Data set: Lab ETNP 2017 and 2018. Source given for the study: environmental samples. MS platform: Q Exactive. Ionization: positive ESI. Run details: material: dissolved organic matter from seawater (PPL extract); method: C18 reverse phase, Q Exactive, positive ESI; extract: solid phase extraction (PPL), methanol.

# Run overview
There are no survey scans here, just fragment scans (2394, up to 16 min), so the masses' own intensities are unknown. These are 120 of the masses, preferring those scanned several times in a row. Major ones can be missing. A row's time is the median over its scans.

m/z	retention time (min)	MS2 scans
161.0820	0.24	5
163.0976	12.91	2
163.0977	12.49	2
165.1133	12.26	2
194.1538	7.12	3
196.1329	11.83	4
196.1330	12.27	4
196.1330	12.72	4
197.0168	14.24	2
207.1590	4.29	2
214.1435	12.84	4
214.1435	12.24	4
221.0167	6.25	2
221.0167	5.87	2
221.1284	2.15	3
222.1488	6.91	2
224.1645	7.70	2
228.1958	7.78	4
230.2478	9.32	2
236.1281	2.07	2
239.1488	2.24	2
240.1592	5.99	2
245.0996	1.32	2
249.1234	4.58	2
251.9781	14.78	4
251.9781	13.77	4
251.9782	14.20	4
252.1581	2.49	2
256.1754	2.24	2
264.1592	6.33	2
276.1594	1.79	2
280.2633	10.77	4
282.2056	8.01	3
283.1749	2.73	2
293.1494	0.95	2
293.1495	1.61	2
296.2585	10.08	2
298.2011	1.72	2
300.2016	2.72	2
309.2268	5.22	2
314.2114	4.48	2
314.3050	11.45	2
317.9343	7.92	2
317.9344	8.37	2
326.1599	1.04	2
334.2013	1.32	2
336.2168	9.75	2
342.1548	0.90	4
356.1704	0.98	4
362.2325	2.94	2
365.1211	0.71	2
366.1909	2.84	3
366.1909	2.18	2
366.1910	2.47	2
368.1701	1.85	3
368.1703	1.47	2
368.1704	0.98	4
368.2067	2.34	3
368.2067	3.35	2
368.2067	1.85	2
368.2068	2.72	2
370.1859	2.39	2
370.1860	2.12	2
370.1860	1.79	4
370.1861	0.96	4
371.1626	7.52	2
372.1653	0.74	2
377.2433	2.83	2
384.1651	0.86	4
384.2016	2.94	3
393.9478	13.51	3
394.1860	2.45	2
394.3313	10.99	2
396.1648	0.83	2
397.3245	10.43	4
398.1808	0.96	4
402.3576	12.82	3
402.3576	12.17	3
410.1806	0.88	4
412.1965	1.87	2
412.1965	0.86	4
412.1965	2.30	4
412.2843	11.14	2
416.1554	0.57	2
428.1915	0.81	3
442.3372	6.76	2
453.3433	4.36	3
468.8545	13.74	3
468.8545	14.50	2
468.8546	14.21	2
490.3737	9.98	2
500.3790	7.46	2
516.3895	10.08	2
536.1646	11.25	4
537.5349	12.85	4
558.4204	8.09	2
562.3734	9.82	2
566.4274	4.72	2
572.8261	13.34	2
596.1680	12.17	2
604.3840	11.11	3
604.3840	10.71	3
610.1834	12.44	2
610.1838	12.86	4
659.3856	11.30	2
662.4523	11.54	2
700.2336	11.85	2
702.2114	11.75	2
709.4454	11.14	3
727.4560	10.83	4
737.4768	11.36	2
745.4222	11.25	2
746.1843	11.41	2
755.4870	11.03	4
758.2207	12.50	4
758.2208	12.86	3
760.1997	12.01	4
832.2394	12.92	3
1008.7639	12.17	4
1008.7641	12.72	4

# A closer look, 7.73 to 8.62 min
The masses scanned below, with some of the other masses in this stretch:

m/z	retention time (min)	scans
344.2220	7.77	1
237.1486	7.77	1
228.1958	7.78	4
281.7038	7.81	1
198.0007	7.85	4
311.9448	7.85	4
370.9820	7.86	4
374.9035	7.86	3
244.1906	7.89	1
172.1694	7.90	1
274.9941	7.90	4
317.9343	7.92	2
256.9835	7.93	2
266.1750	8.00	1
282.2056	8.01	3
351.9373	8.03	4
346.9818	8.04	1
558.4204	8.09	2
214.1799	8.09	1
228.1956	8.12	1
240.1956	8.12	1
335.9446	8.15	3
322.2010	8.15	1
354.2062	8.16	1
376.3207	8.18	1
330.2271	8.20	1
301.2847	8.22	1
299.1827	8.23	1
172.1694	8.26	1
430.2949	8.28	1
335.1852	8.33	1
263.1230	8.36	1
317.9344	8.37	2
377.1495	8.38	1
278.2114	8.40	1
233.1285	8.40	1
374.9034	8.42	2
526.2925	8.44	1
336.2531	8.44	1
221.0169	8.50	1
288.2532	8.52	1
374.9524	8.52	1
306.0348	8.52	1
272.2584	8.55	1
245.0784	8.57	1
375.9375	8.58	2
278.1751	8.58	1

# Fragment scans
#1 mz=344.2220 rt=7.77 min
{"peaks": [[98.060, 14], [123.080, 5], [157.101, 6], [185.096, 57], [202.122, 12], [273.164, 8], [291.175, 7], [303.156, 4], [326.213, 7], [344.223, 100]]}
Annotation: Composition C21H30NO3+; not identified further. Estimated probability 1.00.
Assigned peaks: 98.060 C5H8NO+; 123.080 C8H11O+; 157.101 C12H13+; 185.096 C13H13O+; 202.122 C13H16NO+; 273.164 C21H21+; 291.175 C21H23O+; 344.223 C21H30NO3+ precursor

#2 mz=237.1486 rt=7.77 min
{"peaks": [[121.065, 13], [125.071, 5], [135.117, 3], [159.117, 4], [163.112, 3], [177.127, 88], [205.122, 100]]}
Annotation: Composition C14H21O3+; not identified further. Estimated probability 1.00.
Assigned peaks: 121.065 C8H9O+; 177.127 C12H17O+; 205.122 C13H17O2+

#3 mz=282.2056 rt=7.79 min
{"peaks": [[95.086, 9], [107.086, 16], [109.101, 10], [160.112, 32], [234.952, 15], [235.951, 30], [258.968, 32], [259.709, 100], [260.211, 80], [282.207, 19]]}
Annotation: Fragments with one fitting formula: 109.101 C8H13+, 107.086 C8H11+, 95.086 C7H11+.

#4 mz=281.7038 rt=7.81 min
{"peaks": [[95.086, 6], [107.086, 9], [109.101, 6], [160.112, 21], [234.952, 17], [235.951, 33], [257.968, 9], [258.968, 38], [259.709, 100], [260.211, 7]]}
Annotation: No annotation.

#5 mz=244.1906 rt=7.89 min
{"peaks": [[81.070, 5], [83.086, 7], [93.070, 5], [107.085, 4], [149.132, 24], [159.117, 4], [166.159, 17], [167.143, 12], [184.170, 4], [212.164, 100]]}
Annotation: C13H26NO3+; most likely C13H25NO3 as [M+H]+. No structure assigned. Estimated probability 1.00. Likely class: Fatty Acyls.
Assigned peaks: 81.070 C6H9+; 83.086 C6H11+; 93.070 C7H9+; 107.085 C8H11+; 149.132 C11H17+; 159.117 C12H15+; 166.159 C11H20N+; 167.143 C11H19O+; 184.170 C11H22NO+; 212.164 C12H22NO2+

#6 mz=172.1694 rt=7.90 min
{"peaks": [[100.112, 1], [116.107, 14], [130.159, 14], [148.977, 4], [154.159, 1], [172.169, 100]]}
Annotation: C10H22NO+; most likely C10H21NO as [M+H]+. No structure assigned. Estimated probability 0.97. Likely class: Carboxylic acids and derivatives.
Candidates for C10H21NO [M+H]+, with the chance of each: N,N-Dibutylacetamide, CCCCN(CCCC)C(C)=O: 0.17; other: 0.83
Assigned peaks: 100.112 C6H14N+; 116.107 C6H14NO+; 130.159 C8H20N+; 154.159 C10H20N+; 172.169 C10H22NO+ precursor

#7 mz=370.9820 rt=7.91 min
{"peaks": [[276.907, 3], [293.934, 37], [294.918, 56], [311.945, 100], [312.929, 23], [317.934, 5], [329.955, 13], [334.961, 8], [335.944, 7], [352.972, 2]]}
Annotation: Likely inorganic or metal-containing ion. Estimated probability 0.80.

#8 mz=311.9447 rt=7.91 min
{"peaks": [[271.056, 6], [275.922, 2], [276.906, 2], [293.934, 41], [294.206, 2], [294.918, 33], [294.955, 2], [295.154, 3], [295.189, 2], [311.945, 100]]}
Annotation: Likely inorganic or metal-containing ion. Estimated probability 0.80.

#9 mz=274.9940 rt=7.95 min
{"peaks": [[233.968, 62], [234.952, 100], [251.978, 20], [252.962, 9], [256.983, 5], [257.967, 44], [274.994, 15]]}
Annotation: Likely inorganic or metal-containing ion. Estimated probability 0.80.

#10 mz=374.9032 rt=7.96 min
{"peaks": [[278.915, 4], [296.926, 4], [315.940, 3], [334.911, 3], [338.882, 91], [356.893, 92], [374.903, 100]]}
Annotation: Likely inorganic or metal-containing ion. Estimated probability 0.80.

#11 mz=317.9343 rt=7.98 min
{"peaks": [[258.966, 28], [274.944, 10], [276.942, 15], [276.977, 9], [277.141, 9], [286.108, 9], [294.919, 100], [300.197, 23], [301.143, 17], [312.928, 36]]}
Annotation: Likely inorganic or metal-containing ion. Estimated probability 0.80.

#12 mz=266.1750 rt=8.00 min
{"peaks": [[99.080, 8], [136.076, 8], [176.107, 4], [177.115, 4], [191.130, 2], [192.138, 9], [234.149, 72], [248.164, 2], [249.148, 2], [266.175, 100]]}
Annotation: Composition C15H24NO3+; not identified further. Estimated probability 1.00.
Assigned peaks: 99.080 C6H11O+; 136.076 C8H10NO+; 176.107 C11H14NO+; 192.138 C12H18NO+; 234.149 C14H20NO2+; 266.175 C15H24NO3+ precursor

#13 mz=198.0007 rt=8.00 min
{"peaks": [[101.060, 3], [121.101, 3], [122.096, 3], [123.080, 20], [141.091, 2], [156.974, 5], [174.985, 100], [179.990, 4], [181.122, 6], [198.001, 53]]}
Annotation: Likely metal adduct ion. Estimated probability 0.51.

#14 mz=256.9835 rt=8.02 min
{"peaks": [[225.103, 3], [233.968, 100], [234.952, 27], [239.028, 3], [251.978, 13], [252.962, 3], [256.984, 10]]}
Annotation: Likely inorganic or metal-containing ion. Estimated probability 0.80.

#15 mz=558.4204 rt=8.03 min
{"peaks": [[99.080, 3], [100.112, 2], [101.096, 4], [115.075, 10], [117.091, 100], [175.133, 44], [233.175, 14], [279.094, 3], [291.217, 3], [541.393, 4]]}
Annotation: [M+NH4]+ of C27H56O10; best candidate, uncertain: PPG (9), CC(O)COC(C)COC(C)COC(C)COC(C)COC(C)COC(C)COC(C)COC(C)CO. Estimated probability 0.67. Likely class: Organooxygen compounds.
Candidates for C27H56O10 [M+NH4]+, with the chance of each: PPG (9), CC(O)COC(C)COC(C)COC(C)COC(C)COC(C)COC(C)COC(C)COC(C)CO: 0.67; other: 0.33
Assigned peaks: 115.075 C6H11O2+; 117.091 C6H13O2+; 175.133 C9H19O3+; 233.175 C12H25O4+; 541.393 C27H57O10+

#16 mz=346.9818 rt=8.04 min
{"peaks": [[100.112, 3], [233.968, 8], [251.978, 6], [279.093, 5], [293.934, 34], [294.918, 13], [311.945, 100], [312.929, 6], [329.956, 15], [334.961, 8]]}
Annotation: Likely inorganic or metal-containing ion. Estimated probability 0.80.

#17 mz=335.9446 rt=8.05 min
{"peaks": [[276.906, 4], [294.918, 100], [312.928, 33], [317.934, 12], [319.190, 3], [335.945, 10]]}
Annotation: Likely inorganic or metal-containing ion. Estimated probability 0.80.

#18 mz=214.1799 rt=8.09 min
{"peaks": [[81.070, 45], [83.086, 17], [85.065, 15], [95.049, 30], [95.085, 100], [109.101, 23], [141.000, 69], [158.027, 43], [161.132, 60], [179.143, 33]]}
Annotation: Composition C12H24NO2+; not identified further. Estimated probability 0.91.
Assigned peaks: 81.070 C6H9+; 83.086 C6H11+; 85.065 C5H9O+; 95.049 C6H7O+; 95.085 C7H11+; 109.101 C8H13+; 161.132 C12H17+; 179.143 C12H19O+

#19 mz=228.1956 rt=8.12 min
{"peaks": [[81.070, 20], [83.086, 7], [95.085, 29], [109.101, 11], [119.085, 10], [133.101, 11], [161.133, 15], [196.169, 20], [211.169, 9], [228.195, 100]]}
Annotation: C13H26NO2+; most likely C13H25NO2 as [M+H]+. No structure assigned. Estimated probability 0.87.
Assigned peaks: 81.070 C6H9+; 83.086 C6H11+; 95.085 C7H11+; 109.101 C8H13+; 119.085 C9H11+; 133.101 C10H13+; 161.133 C12H17+; 196.169 C12H22NO+; 211.169 C13H23O2+; 228.195 C13H26NO2+ precursor

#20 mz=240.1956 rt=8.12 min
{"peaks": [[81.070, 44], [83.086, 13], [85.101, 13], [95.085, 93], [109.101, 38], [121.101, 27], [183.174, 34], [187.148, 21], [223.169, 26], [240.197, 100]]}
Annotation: Composition C14H26NO2+; not identified further. Estimated probability 0.99.
Assigned peaks: 81.070 C6H9+; 83.086 C6H11+; 85.101 C6H13+; 95.085 C7H11+; 109.101 C8H13+; 121.101 C9H13+; 183.174 C12H23O+; 187.148 C14H19+; 223.169 C14H23O2+; 240.197 C14H26NO2+ precursor

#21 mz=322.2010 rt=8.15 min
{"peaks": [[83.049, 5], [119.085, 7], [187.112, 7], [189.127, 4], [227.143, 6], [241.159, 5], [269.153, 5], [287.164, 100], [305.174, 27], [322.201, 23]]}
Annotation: C18H28NO4+; most likely C18H24O4 as [M+NH4]+. No structure assigned. Estimated probability 0.99.
Candidates for C18H24O4 [M+NH4]+, with the chance of each: CC1=CC(=O)C(C)(CCC(=O)O)C2C3CC4CC12CC4(C)O3: 0.14; CC(C=CC1(O)C(C)=C(C2CC2)C(=O)CC1(C)C)=CC(=O)O: 0.13; C=CCC1=C(C)C(O)(C=CC(C)=CC(=O)O)C(C)(C)CC1=O: 0.06; CC12CCC34CC3(CC(=O)O)C(=O)CCC4C1(C)CCC2=O: 0.06; other: 0.61
Assigned peaks: 83.049 C5H7O+; 119.085 C9H11+; 187.112 C13H15O+; 227.143 C16H19O+; 241.159 C17H21O+; 269.153 C18H21O2+; 287.164 C18H23O3+; 305.174 C18H25O4+; 322.201 C18H28NO4+ precursor

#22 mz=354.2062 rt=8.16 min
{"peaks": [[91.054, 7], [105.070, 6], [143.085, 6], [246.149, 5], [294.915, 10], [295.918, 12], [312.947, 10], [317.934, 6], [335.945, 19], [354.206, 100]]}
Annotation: Ion formula probably C22H28NO3+.

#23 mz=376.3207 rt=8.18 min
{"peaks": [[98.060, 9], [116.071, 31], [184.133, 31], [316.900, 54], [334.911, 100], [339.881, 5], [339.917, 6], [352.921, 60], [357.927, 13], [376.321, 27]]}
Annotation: Fragments with one fitting formula: 116.071 C5H10NO2+, 98.060 C5H8NO+.

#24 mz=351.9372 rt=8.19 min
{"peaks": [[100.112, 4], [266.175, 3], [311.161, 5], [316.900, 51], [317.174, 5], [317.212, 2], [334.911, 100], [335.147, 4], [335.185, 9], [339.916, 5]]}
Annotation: Likely inorganic or metal-containing ion. A better scan would help confirm this. Estimated probability 0.78.

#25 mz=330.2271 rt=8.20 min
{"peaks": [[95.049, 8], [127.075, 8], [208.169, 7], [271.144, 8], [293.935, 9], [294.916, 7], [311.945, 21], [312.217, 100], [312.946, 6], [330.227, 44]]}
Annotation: Composition C17H32NO5+; not identified further. Estimated probability 0.99.
Assigned peaks: 95.049 C6H7O+; 127.075 C7H11O2+; 208.169 C13H22NO+; 312.217 C17H30NO4+; 330.227 C17H32NO5+ precursor

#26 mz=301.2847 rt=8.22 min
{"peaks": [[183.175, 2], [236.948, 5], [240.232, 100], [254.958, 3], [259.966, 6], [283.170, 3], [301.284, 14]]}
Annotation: Likely lauramidopropyl dimethylamine oxide, CCCCCCCCCCCC(=O)NCCC[N+](C)(C)[O-] or a close isomer (C17H36N2O2, [M+H]+). Estimated probability 0.75. Likely class: Fatty Acyls.
Assigned peaks: 240.232 C15H30NO+; 301.284 C17H37N2O2+ precursor

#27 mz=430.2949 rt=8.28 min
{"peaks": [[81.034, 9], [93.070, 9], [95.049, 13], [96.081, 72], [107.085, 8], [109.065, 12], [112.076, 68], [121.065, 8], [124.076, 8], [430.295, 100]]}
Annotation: Composition C26H40NO4+; not identified further. Estimated probability 1.00.
Assigned peaks: 81.034 C5H5O+; 93.070 C7H9+; 95.049 C6H7O+; 96.081 C6H10N+; 107.085 C8H11+; 109.065 C7H9O+; 112.076 C6H10NO+; 121.065 C8H9O+; 124.076 C7H10NO+; 430.295 C26H40NO4+ precursor

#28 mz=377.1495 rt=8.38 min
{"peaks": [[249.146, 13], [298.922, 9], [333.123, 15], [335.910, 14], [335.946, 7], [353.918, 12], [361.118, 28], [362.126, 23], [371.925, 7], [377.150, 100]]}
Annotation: C22H21N2O4+; most likely C22H20N2O4 as [M+H]+. No structure assigned.

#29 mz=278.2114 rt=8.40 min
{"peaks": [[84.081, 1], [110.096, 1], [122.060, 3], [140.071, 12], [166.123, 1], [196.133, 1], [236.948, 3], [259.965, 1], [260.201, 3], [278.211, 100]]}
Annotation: Composition C17H28NO2+; not identified further. Estimated probability 0.99.
Assigned peaks: 84.081 C5H10N+; 110.096 C7H12N+; 122.060 C7H8NO+; 140.071 C7H10NO2+; 166.123 C10H16NO+; 196.133 C11H18NO2+; 260.201 C17H26NO+; 278.211 C17H28NO2+ precursor

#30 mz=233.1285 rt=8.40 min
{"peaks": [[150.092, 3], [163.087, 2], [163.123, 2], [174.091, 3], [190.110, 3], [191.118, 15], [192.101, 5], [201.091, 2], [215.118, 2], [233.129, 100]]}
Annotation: Composition C13H17N2O2+; not identified further. Estimated probability 1.00.
Assigned peaks: 150.092 C9H12NO+; 163.087 C9H11N2O+; 163.123 C10H15N2+; 174.091 C11H12NO+; 190.110 C11H14N2O+•; 191.118 C11H15N2O+; 192.101 C11H14NO2+; 215.118 C13H15N2O+; 233.129 C13H17N2O2+ precursor

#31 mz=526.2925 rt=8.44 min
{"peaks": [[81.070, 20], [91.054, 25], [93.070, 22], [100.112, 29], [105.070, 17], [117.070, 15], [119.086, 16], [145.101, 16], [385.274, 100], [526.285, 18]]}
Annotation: Fragments are those of a lysophosphatidylethanolamine. Mass fits LPE 22:6, C27H44NO7P, as [M+H]+. Double-bond position and branching are not determined.
Assigned peaks: 81.070 C6H9+; 91.054 C7H7+; 93.070 C7H9+; 100.112 C6H14N+; 105.070 C8H9+; 117.070 C9H9+; 119.086 C9H11+; 145.101 C11H13+; 385.274 C25H37O3+

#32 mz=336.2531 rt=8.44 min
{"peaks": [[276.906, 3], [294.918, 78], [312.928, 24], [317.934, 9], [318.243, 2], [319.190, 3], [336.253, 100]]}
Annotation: Composition C20H34NO3+; not identified further. Some main peaks are unassigned, so the spectrum may be mixed.

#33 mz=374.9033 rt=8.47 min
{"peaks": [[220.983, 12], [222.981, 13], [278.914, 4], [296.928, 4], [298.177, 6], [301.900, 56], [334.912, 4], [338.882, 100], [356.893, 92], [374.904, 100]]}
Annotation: Likely inorganic or metal-containing ion. Estimated probability 0.80.

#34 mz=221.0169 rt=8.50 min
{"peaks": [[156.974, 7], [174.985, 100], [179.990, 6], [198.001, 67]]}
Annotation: Likely inorganic or metal-containing ion. Estimated probability 0.80.

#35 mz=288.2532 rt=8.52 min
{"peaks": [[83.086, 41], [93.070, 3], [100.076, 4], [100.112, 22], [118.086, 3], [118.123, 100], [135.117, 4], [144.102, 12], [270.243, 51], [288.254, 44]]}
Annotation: C16H34NO3+; most likely C16H33NO3 as [M+H]+. No structure assigned. Estimated probability 1.00. Likely class: Fatty Acyls.
Assigned peaks: 83.086 C6H11+; 100.076 C5H10NO+; 100.112 C6H14N+; 118.123 C6H16NO+; 144.102 C7H14NO2+; 270.243 C16H32NO2+; 288.254 C16H34NO3+ precursor

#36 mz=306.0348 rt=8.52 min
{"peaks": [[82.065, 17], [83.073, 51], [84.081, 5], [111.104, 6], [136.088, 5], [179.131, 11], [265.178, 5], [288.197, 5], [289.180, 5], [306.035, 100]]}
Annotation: Fragments with one fitting formula: 84.081 C5H10N+, 82.065 C5H8N+. Tentative formulas, best first: C15H13ClNO2S+ 0.54. Top candidate: [M+H]+ of C15H12ClNO2S.

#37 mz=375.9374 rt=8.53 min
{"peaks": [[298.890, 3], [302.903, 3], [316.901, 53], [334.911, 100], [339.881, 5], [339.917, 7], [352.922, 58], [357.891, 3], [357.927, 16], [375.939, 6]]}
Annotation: Likely inorganic or metal-containing ion. Estimated probability 0.80.

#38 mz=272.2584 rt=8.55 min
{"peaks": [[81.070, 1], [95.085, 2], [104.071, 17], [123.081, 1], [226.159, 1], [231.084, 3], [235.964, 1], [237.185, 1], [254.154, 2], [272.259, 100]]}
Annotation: C16H34NO2+; most likely C16H33NO2 as [M+H]+. No structure assigned. Estimated probability 0.80. Likely class: Carboxylic acids and derivatives.
Candidates for C16H33NO2 [M+H]+, with the chance of each: 2-(Dodecyldimethylammonio)acetate, CCCCCCCCCCCC[N+](C)(C)CC(=O)[O-]: 0.10; other: 0.90
Assigned peaks: 81.070 C6H9+; 95.085 C7H11+; 104.071 C4H10NO2+; 123.081 C8H11O+; 272.259 C16H34NO2+ precursor

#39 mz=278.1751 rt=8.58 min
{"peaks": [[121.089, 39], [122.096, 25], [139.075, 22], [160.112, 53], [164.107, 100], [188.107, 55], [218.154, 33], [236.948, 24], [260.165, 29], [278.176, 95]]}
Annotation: C16H24NO3+; most likely C16H23NO3 as [M+H]+. No structure assigned. Estimated probability 0.85.
Assigned peaks: 121.089 C8H11N+•; 122.096 C8H12N+; 139.075 C8H11O2+; 160.112 C11H14N+; 164.107 C10H14NO+; 188.107 C12H14NO+; 218.154 C14H20NO+; 260.165 C16H22NO2+; 278.176 C16H24NO3+ precursor

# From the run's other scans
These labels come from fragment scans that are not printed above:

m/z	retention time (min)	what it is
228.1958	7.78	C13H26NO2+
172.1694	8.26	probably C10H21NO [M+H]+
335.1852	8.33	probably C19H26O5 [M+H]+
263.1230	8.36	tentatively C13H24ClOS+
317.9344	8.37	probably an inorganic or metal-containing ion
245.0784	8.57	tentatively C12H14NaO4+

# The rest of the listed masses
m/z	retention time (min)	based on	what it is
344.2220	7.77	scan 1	C21H30NO3+
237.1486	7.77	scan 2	C14H21O3+
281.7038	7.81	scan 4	no label
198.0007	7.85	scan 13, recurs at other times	probably a metal adduct ion (perhaps background, or a peak's tail)
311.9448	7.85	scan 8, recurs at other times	probably an inorganic or metal-containing ion (perhaps background, or a peak's tail)
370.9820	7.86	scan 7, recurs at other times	probably an inorganic or metal-containing ion (perhaps background, or a peak's tail)
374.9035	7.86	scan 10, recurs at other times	probably an inorganic or metal-containing ion (perhaps background, or a peak's tail)
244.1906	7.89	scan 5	probably C13H25NO3 [M+H]+
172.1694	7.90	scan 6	probably C10H21NO [M+H]+
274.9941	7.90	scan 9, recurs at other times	probably an inorganic or metal-containing ion (perhaps background, or a peak's tail)
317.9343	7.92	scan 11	probably an inorganic or metal-containing ion
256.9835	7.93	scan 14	probably an inorganic or metal-containing ion
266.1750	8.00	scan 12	C15H24NO3+
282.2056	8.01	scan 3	no label
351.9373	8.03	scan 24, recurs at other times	probably an inorganic or metal-containing ion (perhaps background, or a peak's tail)
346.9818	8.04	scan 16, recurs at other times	probably an inorganic or metal-containing ion (perhaps background, or a peak's tail)
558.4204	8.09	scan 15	tentatively PPG (9), C27H56O10 [M+NH4]+, usually a lab contaminant
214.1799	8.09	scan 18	C12H24NO2+
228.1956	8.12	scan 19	probably C13H25NO2 [M+H]+
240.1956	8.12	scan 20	C14H26NO2+
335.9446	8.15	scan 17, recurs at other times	probably an inorganic or metal-containing ion (perhaps background, or a peak's tail)
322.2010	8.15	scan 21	probably C18H24O4 [M+NH4]+
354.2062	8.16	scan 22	tentatively C22H28NO3+
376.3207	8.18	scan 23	no label
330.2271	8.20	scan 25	C17H32NO5+
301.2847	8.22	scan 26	likely lauramidopropyl dimethylamine oxide or an isomer, C17H36N2O2 [M+H]+, usually a lab contaminant
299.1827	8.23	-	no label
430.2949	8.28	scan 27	C26H40NO4+
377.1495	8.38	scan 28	probably C22H20N2O4 [M+H]+
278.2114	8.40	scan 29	C17H28NO2+
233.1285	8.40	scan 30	C13H17N2O2+
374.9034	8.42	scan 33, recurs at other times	probably an inorganic or metal-containing ion (perhaps background, or a peak's tail)
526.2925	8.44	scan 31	LPE 22:6, C27H44NO7P [M+H]+
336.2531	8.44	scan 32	probably C20H34NO3+ (the spectrum may be mixed)
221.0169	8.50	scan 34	probably an inorganic or metal-containing ion
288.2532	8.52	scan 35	probably C16H33NO3 [M+H]+
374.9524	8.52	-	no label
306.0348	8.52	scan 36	no label
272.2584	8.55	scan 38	probably C16H33NO2 [M+H]+
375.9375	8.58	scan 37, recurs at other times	probably an inorganic or metal-containing ion (perhaps background, or a peak's tail)
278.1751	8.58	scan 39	probably C16H23NO3 [M+H]+